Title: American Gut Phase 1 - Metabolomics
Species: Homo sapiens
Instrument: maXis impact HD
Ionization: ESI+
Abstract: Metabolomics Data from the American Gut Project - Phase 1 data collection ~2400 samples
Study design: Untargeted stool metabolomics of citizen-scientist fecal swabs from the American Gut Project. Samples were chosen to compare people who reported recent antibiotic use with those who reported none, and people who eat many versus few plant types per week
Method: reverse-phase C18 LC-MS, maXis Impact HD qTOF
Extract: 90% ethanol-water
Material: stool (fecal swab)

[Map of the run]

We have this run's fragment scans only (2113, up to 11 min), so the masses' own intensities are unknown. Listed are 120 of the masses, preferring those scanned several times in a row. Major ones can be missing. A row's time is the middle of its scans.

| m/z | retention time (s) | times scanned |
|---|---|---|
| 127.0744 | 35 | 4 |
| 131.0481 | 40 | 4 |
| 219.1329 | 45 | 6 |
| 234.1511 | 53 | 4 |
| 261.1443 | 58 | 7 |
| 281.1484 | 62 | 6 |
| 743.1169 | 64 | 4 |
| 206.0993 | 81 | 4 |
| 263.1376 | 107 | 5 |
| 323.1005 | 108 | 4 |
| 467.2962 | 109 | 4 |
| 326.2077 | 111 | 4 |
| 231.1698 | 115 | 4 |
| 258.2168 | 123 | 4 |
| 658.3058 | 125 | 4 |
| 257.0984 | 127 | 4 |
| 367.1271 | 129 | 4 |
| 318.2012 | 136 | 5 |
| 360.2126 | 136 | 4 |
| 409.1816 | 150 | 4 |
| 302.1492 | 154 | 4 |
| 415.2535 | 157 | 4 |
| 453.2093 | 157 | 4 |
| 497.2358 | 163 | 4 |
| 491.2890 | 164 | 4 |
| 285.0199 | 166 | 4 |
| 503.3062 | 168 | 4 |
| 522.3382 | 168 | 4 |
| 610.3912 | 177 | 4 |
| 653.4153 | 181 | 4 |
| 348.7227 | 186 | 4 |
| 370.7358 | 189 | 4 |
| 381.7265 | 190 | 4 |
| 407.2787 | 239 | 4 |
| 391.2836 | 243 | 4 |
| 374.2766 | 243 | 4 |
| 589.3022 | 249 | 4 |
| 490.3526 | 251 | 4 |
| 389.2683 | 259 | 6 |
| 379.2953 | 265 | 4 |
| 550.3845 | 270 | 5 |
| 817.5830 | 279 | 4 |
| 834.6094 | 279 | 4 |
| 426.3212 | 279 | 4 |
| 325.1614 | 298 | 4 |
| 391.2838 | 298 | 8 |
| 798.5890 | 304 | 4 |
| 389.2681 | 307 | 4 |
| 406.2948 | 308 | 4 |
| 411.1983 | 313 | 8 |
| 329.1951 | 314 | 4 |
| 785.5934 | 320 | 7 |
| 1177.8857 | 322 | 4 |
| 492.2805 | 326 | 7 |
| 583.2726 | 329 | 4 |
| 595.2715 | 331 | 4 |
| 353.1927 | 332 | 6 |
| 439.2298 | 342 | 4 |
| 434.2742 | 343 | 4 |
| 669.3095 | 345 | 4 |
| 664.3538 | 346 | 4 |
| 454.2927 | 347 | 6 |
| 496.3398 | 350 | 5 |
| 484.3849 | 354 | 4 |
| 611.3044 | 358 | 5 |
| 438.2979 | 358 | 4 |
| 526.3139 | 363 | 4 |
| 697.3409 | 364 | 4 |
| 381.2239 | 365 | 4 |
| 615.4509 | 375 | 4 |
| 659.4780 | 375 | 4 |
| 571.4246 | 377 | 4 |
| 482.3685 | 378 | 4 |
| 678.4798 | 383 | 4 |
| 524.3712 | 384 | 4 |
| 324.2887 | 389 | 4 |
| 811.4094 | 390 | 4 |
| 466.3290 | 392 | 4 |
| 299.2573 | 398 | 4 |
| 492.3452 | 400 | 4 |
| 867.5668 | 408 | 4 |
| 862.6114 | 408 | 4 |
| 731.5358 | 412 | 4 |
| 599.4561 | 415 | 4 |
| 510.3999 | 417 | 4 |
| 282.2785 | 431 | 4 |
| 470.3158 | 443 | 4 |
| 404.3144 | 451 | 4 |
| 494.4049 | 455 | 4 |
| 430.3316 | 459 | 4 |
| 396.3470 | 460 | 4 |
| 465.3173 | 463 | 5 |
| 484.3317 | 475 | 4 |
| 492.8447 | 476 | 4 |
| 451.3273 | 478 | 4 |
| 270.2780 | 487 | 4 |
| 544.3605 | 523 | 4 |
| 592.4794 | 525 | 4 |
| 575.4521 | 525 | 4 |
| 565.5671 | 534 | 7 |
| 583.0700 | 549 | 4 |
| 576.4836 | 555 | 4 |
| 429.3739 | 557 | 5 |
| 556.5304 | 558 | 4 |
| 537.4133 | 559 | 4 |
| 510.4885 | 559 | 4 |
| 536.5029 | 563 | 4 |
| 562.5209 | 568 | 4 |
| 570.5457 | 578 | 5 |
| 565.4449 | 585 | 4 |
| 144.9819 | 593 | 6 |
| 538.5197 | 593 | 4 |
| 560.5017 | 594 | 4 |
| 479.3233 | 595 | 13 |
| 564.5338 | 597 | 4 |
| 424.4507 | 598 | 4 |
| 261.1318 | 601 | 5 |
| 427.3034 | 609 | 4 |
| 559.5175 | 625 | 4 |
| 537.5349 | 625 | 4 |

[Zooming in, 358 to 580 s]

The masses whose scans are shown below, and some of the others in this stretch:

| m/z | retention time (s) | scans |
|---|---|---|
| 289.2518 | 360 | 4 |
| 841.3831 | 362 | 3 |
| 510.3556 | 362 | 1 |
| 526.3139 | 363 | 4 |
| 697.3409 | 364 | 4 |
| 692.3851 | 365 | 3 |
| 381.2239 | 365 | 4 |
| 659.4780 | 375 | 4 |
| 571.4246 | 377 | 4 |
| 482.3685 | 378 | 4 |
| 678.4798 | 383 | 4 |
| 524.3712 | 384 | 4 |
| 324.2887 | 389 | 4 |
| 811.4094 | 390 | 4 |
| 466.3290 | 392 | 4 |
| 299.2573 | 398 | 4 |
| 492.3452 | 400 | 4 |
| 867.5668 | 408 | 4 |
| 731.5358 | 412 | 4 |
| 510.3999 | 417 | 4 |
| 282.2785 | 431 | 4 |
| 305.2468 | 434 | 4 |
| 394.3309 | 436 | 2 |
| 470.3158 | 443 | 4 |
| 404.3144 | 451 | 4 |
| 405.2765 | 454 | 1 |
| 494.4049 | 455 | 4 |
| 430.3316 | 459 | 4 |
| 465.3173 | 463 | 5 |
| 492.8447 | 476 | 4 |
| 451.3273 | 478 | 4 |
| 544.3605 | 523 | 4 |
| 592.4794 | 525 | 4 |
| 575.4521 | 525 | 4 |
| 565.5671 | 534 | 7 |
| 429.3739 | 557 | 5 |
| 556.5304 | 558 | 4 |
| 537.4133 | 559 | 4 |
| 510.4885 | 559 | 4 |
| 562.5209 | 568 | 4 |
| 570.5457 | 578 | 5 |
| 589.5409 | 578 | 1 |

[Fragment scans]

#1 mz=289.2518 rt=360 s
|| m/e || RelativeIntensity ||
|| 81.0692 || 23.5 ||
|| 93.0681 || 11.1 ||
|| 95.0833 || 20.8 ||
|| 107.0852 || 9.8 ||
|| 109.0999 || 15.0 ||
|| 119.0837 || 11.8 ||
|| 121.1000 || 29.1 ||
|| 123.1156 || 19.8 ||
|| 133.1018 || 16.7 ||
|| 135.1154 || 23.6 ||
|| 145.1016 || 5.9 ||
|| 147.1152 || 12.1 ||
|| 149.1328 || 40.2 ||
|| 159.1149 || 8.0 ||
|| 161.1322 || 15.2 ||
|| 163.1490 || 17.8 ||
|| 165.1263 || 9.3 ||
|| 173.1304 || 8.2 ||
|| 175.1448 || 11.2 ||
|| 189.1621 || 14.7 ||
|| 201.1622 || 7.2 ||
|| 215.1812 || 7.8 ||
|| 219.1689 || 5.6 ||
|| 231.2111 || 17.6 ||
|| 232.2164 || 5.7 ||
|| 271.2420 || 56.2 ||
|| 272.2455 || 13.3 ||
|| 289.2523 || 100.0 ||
C20H33O+; most likely C20H32O as [M+H]+. No structure assigned.
Fragment ions: 81.0692 C6H9+ | 107.0852 C8H11+ | 109.0999 C8H13+ | 119.0837 C9H11+ | 121.1000 C9H13+ | 123.1156 C9H15+ | 135.1154 C10H15+ | 147.1152 C11H15+ | 159.1149 C12H15+ | 161.1322 C12H17+ | 165.1263 C11H17O+ | 173.1304 C13H17+ | 189.1621 C14H21+ | 201.1622 C15H21+ | 271.2420 C20H31+ | 289.2523 C20H33O+ (precursor)

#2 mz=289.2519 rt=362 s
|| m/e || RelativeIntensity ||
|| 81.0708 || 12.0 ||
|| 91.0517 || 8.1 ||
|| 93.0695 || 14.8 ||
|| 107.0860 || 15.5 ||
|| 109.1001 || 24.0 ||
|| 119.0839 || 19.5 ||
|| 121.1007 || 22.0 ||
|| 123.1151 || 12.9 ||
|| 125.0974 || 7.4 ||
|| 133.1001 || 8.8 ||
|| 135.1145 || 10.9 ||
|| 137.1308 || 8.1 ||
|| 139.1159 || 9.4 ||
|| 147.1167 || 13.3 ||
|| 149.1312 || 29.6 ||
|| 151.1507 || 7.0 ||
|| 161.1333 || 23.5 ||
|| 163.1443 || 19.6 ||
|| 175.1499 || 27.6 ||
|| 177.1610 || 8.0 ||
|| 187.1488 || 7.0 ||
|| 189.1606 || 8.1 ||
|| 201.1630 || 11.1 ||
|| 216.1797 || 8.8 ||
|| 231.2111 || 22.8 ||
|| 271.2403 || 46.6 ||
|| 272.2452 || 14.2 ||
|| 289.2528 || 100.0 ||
The ion is C20H33O+. A better scan would help confirm this.

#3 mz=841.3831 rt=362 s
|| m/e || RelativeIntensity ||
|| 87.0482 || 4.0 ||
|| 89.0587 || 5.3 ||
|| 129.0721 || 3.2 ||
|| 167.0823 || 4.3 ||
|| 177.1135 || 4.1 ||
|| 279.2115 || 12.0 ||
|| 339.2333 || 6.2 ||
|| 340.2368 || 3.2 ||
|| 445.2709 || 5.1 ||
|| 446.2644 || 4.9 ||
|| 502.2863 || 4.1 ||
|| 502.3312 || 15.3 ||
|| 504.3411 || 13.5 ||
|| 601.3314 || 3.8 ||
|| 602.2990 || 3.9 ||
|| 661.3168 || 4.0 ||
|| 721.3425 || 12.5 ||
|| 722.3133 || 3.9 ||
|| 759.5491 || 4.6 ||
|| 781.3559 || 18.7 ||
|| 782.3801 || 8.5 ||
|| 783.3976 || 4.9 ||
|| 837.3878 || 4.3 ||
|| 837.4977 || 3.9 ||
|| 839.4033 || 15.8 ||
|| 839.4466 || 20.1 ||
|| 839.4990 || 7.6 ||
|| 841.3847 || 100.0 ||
Neutral losses: C2H4O2 to 781.3559, C6H12O6 to 661.3168. By mass alone: 89.0587 C4H9O2+. Possible markers: 89.0587 (polyethylene glycol unit).

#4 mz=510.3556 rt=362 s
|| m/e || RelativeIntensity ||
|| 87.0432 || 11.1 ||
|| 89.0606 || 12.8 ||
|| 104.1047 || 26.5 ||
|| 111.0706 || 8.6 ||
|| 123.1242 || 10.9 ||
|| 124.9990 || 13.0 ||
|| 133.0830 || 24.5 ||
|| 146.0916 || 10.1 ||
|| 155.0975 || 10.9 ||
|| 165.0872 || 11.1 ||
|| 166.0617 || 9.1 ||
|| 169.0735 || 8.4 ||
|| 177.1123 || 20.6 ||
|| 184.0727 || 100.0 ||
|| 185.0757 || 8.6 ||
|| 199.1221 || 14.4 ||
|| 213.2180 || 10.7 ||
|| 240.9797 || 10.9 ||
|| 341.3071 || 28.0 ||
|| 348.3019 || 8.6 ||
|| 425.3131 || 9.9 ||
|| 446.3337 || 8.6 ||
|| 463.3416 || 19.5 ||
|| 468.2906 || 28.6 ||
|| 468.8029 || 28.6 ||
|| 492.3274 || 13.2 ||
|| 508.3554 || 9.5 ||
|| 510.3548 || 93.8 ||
Best ion formula, uncertain: C25H53NO7P+.

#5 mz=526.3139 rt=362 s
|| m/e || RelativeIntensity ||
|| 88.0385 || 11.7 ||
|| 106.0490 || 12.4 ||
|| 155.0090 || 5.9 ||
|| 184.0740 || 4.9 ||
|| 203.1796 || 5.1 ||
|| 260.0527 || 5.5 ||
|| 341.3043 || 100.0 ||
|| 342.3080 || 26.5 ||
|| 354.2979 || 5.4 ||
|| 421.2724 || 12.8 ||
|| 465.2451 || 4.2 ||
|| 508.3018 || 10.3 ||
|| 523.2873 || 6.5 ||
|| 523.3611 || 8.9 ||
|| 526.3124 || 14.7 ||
Probably LPS 18:0, C24H48NO9P, as [M+H]+.
Fragment ions: 88.0385 C3H6NO2+ | 106.0490 C3H8NO3+ | 155.0090 C3H8O5P+ | 341.3043 C21H41O3+ | 354.2979 C21H40NO3+ | 508.3018 C24H47NO8P+ | 526.3124 C24H49NO9P+ (precursor)

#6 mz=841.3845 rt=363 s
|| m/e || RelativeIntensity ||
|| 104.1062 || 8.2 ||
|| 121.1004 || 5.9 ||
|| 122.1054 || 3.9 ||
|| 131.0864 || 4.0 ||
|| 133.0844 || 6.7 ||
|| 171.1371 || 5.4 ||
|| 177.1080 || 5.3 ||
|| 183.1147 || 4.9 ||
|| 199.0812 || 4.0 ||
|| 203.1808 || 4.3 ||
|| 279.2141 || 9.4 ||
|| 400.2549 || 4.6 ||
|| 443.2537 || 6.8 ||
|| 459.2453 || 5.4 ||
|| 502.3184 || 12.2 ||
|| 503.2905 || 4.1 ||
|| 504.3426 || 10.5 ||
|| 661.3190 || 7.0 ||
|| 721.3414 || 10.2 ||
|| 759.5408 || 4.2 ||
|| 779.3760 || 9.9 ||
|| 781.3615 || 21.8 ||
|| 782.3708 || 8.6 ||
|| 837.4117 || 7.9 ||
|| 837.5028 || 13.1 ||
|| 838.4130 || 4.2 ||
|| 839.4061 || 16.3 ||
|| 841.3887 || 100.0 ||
Neutral losses: C2H4O2 to 781.3615, C6H12O6 to 661.3190. By mass alone: 121.1004 C9H13+, 104.1062 C5H14NO+. Possible markers: 104.1062 (choline).

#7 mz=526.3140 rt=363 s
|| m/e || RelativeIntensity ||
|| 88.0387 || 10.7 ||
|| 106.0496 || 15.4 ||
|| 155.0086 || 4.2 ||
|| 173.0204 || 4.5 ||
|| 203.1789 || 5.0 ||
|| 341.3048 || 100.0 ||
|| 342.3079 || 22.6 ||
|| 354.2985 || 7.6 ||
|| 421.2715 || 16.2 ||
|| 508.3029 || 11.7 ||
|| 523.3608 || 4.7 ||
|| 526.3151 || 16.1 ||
Probably LPS 18:0, C24H48NO9P, as [M+H]+.
Fragment ions: 88.0387 C3H6NO2+ | 106.0496 C3H8NO3+ | 155.0086 C3H8O5P+ | 173.0204 C3H10O6P+ | 203.1789 C15H23+ | 341.3048 C21H41O3+ | 354.2985 C21H40NO3+ | 508.3029 C24H47NO8P+ | 526.3151 C24H49NO9P+ (precursor)

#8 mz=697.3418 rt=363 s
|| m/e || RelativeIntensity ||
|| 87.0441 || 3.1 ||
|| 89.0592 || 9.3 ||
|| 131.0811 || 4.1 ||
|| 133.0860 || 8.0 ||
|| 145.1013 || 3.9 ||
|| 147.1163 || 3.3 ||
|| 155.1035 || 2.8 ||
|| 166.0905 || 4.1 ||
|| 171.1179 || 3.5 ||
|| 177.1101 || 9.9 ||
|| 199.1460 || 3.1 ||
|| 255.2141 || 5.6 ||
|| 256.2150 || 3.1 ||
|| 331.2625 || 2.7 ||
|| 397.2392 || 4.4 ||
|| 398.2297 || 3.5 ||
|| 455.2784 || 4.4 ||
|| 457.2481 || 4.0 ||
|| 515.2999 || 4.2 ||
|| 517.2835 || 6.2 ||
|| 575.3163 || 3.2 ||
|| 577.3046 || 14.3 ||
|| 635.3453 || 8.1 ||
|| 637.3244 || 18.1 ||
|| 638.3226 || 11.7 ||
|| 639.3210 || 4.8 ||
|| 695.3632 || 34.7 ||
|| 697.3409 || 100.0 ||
Best ion formula, uncertain: C33H54NaO14+. A better scan would help confirm this.

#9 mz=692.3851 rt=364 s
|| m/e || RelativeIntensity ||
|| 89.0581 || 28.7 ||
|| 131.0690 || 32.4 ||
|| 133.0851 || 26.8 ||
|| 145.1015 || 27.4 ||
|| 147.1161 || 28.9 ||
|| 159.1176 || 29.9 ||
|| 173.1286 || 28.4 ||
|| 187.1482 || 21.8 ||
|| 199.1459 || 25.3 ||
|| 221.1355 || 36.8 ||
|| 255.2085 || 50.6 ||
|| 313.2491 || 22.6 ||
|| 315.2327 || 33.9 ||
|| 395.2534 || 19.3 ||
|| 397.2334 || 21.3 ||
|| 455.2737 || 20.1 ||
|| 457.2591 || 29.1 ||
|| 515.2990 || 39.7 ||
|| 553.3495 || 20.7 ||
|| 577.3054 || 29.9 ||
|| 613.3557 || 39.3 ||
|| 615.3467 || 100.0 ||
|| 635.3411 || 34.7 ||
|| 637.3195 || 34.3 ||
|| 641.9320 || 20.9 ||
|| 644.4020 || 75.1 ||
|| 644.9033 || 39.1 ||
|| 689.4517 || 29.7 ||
Best ion formula, uncertain: C33H58NO14+. A better scan would help confirm this.

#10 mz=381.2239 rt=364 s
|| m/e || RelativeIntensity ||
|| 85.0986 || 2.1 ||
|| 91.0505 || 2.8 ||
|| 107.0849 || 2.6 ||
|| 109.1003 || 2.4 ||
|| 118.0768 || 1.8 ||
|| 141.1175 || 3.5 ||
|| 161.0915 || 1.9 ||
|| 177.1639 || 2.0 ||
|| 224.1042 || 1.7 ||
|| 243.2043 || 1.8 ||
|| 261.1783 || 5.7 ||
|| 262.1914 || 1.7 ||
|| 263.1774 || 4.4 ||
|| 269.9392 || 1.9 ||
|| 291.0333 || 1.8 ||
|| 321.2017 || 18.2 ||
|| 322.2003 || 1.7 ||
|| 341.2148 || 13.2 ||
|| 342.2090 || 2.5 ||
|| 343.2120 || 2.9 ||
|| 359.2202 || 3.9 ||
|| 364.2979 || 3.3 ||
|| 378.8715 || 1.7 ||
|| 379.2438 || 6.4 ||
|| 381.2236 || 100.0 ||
Best ion formula, uncertain: C19H34NaO6+. A better scan would help confirm this.

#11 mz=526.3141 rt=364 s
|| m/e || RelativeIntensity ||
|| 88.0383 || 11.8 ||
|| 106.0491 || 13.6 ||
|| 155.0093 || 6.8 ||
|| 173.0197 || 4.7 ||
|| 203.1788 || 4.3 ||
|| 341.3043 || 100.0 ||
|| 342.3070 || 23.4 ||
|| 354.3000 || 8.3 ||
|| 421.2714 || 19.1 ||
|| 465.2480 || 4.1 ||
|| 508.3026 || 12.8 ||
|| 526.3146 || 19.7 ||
Probably LPS 18:0, C24H48NO9P, as [M+H]+.
Fragment ions: 88.0383 C3H6NO2+ | 106.0491 C3H8NO3+ | 155.0093 C3H8O5P+ | 173.0197 C3H10O6P+ | 203.1788 C15H23+ | 341.3043 C21H41O3+ | 354.3000 C21H40NO3+ | 508.3026 C24H47NO8P+ | 526.3146 C24H49NO9P+ (precursor)

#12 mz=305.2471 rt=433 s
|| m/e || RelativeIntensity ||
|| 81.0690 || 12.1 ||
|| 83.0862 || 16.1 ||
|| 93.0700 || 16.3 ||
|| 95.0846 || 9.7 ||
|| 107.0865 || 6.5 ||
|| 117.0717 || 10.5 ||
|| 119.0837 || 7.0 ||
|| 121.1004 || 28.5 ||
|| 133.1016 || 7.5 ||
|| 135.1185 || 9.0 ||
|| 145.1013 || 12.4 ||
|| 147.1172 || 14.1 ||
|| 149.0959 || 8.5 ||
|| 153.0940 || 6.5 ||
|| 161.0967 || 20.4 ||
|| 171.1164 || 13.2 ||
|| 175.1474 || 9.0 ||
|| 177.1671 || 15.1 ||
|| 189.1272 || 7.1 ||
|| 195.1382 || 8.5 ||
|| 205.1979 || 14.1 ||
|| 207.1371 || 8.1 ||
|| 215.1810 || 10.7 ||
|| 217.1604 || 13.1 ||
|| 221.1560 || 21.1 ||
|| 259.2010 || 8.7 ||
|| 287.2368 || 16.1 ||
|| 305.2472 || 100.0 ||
The ion is C20H33O2+.

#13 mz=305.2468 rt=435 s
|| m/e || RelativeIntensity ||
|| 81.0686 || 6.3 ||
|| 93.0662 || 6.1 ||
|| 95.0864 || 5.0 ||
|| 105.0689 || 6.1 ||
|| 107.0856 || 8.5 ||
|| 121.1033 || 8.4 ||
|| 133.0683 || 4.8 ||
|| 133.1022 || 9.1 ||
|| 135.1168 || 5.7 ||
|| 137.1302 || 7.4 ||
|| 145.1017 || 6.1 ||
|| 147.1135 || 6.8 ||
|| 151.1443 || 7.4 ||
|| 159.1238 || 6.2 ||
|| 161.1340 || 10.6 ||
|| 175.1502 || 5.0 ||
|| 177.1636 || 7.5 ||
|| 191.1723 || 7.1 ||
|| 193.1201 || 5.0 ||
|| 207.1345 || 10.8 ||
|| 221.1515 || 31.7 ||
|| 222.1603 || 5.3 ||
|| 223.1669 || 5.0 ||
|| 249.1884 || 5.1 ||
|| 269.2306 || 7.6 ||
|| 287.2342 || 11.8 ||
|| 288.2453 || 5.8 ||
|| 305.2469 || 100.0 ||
The ion is C20H33O2+. A better scan would help confirm this.

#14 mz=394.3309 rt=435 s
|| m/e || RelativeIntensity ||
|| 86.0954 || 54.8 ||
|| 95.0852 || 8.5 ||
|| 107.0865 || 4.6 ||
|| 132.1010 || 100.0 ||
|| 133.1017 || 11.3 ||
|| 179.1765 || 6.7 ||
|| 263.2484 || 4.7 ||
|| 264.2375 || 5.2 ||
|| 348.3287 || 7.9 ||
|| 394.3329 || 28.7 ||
Probably FA 18:2 amide of leucine, C24H43NO3, as [M+H]+. A better scan would help confirm this.
Fragment ions: 86.0954 C5H12N+ | 95.0852 C7H11+ | 132.1010 C6H14NO2+ | 394.3329 C24H44NO3+ (precursor)

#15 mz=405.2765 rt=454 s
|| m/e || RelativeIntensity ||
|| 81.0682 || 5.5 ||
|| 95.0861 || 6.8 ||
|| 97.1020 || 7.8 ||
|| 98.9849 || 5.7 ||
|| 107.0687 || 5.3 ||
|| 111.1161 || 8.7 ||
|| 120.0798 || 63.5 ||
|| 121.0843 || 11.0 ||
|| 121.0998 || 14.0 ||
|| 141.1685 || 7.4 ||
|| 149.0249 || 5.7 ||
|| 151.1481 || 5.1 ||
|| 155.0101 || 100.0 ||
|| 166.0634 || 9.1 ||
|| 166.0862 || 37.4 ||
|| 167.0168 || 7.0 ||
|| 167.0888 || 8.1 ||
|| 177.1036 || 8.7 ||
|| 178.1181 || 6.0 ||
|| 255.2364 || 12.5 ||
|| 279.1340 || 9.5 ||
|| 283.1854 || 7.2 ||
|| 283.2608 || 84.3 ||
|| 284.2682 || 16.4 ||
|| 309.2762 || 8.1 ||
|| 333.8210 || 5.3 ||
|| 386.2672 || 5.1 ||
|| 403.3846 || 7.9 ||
By mass alone: 166.0862 C9H12NO2+, 151.1481 C11H19+, 121.0998 C9H13+, 120.0798 C8H10N+, 111.1161 C8H15+, 107.0687 C4H11O3+. Possible markers: 120.0798 (phenylalanine immonium).

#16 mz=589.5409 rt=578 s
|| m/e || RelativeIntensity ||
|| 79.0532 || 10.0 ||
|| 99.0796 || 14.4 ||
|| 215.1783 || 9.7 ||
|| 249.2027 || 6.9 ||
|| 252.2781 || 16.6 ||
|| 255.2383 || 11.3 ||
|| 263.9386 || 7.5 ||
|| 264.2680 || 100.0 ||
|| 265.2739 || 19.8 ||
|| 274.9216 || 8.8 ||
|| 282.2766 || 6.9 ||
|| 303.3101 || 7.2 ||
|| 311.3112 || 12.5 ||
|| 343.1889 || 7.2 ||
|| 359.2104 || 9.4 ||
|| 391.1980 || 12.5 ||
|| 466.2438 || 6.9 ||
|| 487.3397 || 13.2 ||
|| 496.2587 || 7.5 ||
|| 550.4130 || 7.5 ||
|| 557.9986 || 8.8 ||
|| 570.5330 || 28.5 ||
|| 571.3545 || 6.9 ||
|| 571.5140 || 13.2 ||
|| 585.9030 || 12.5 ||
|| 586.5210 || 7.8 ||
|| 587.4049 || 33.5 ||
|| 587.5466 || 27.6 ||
Best ion formula, uncertain: C38H70NO3+. The selected precursor is its M+1 isotope peak.

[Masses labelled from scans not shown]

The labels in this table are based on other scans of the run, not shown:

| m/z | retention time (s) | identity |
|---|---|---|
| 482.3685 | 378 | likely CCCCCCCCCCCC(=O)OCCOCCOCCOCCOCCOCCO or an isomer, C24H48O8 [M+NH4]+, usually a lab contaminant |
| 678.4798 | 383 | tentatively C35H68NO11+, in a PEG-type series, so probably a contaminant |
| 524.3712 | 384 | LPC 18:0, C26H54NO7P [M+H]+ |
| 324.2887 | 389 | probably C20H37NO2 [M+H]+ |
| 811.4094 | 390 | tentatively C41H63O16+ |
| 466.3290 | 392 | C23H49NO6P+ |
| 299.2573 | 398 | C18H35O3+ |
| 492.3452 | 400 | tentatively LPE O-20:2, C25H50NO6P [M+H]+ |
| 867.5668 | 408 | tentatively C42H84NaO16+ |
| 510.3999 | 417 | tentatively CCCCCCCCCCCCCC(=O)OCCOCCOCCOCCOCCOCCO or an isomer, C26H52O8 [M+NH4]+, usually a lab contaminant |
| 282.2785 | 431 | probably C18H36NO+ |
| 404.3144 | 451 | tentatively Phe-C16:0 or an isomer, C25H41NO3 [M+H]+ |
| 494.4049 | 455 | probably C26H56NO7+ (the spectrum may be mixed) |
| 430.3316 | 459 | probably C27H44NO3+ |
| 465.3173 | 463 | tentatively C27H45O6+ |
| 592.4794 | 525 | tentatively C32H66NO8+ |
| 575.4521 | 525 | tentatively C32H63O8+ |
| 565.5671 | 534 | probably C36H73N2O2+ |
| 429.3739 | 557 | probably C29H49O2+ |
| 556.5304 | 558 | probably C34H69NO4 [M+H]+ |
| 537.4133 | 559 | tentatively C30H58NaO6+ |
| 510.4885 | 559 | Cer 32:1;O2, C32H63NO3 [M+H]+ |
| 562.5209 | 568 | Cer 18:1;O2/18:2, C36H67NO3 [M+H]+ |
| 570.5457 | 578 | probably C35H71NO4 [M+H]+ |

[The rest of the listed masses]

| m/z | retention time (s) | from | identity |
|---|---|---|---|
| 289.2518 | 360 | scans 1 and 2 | probably C20H32O [M+H]+ |
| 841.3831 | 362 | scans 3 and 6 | unlabelled |
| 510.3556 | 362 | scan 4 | tentatively C25H53NO7P+ |
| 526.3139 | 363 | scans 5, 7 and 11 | likely LPS 18:0, C24H48NO9P [M+H]+ |
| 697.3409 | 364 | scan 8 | tentatively C33H54NaO14+ |
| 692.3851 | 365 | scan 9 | tentatively C33H58NO14+ |
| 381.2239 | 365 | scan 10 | tentatively C19H34NaO6+ |
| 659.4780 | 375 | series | probably a PEG-type polymer or detergent, one of a series 44.026 Da apart in neutral mass |
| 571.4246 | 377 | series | probably a PEG-type polymer or detergent, one of a series 44.026 Da apart in neutral mass |
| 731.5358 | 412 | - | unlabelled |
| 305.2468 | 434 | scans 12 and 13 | probably C20H33O2+ |
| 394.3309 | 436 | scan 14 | likely FA 18:2 amide of leucine, C24H43NO3 [M+H]+ |
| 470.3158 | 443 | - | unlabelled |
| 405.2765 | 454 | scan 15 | unlabelled |
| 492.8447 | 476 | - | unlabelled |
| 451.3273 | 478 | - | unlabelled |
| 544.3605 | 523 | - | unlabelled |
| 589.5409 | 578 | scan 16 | perhaps an isotope peak of C38H70NO3+ |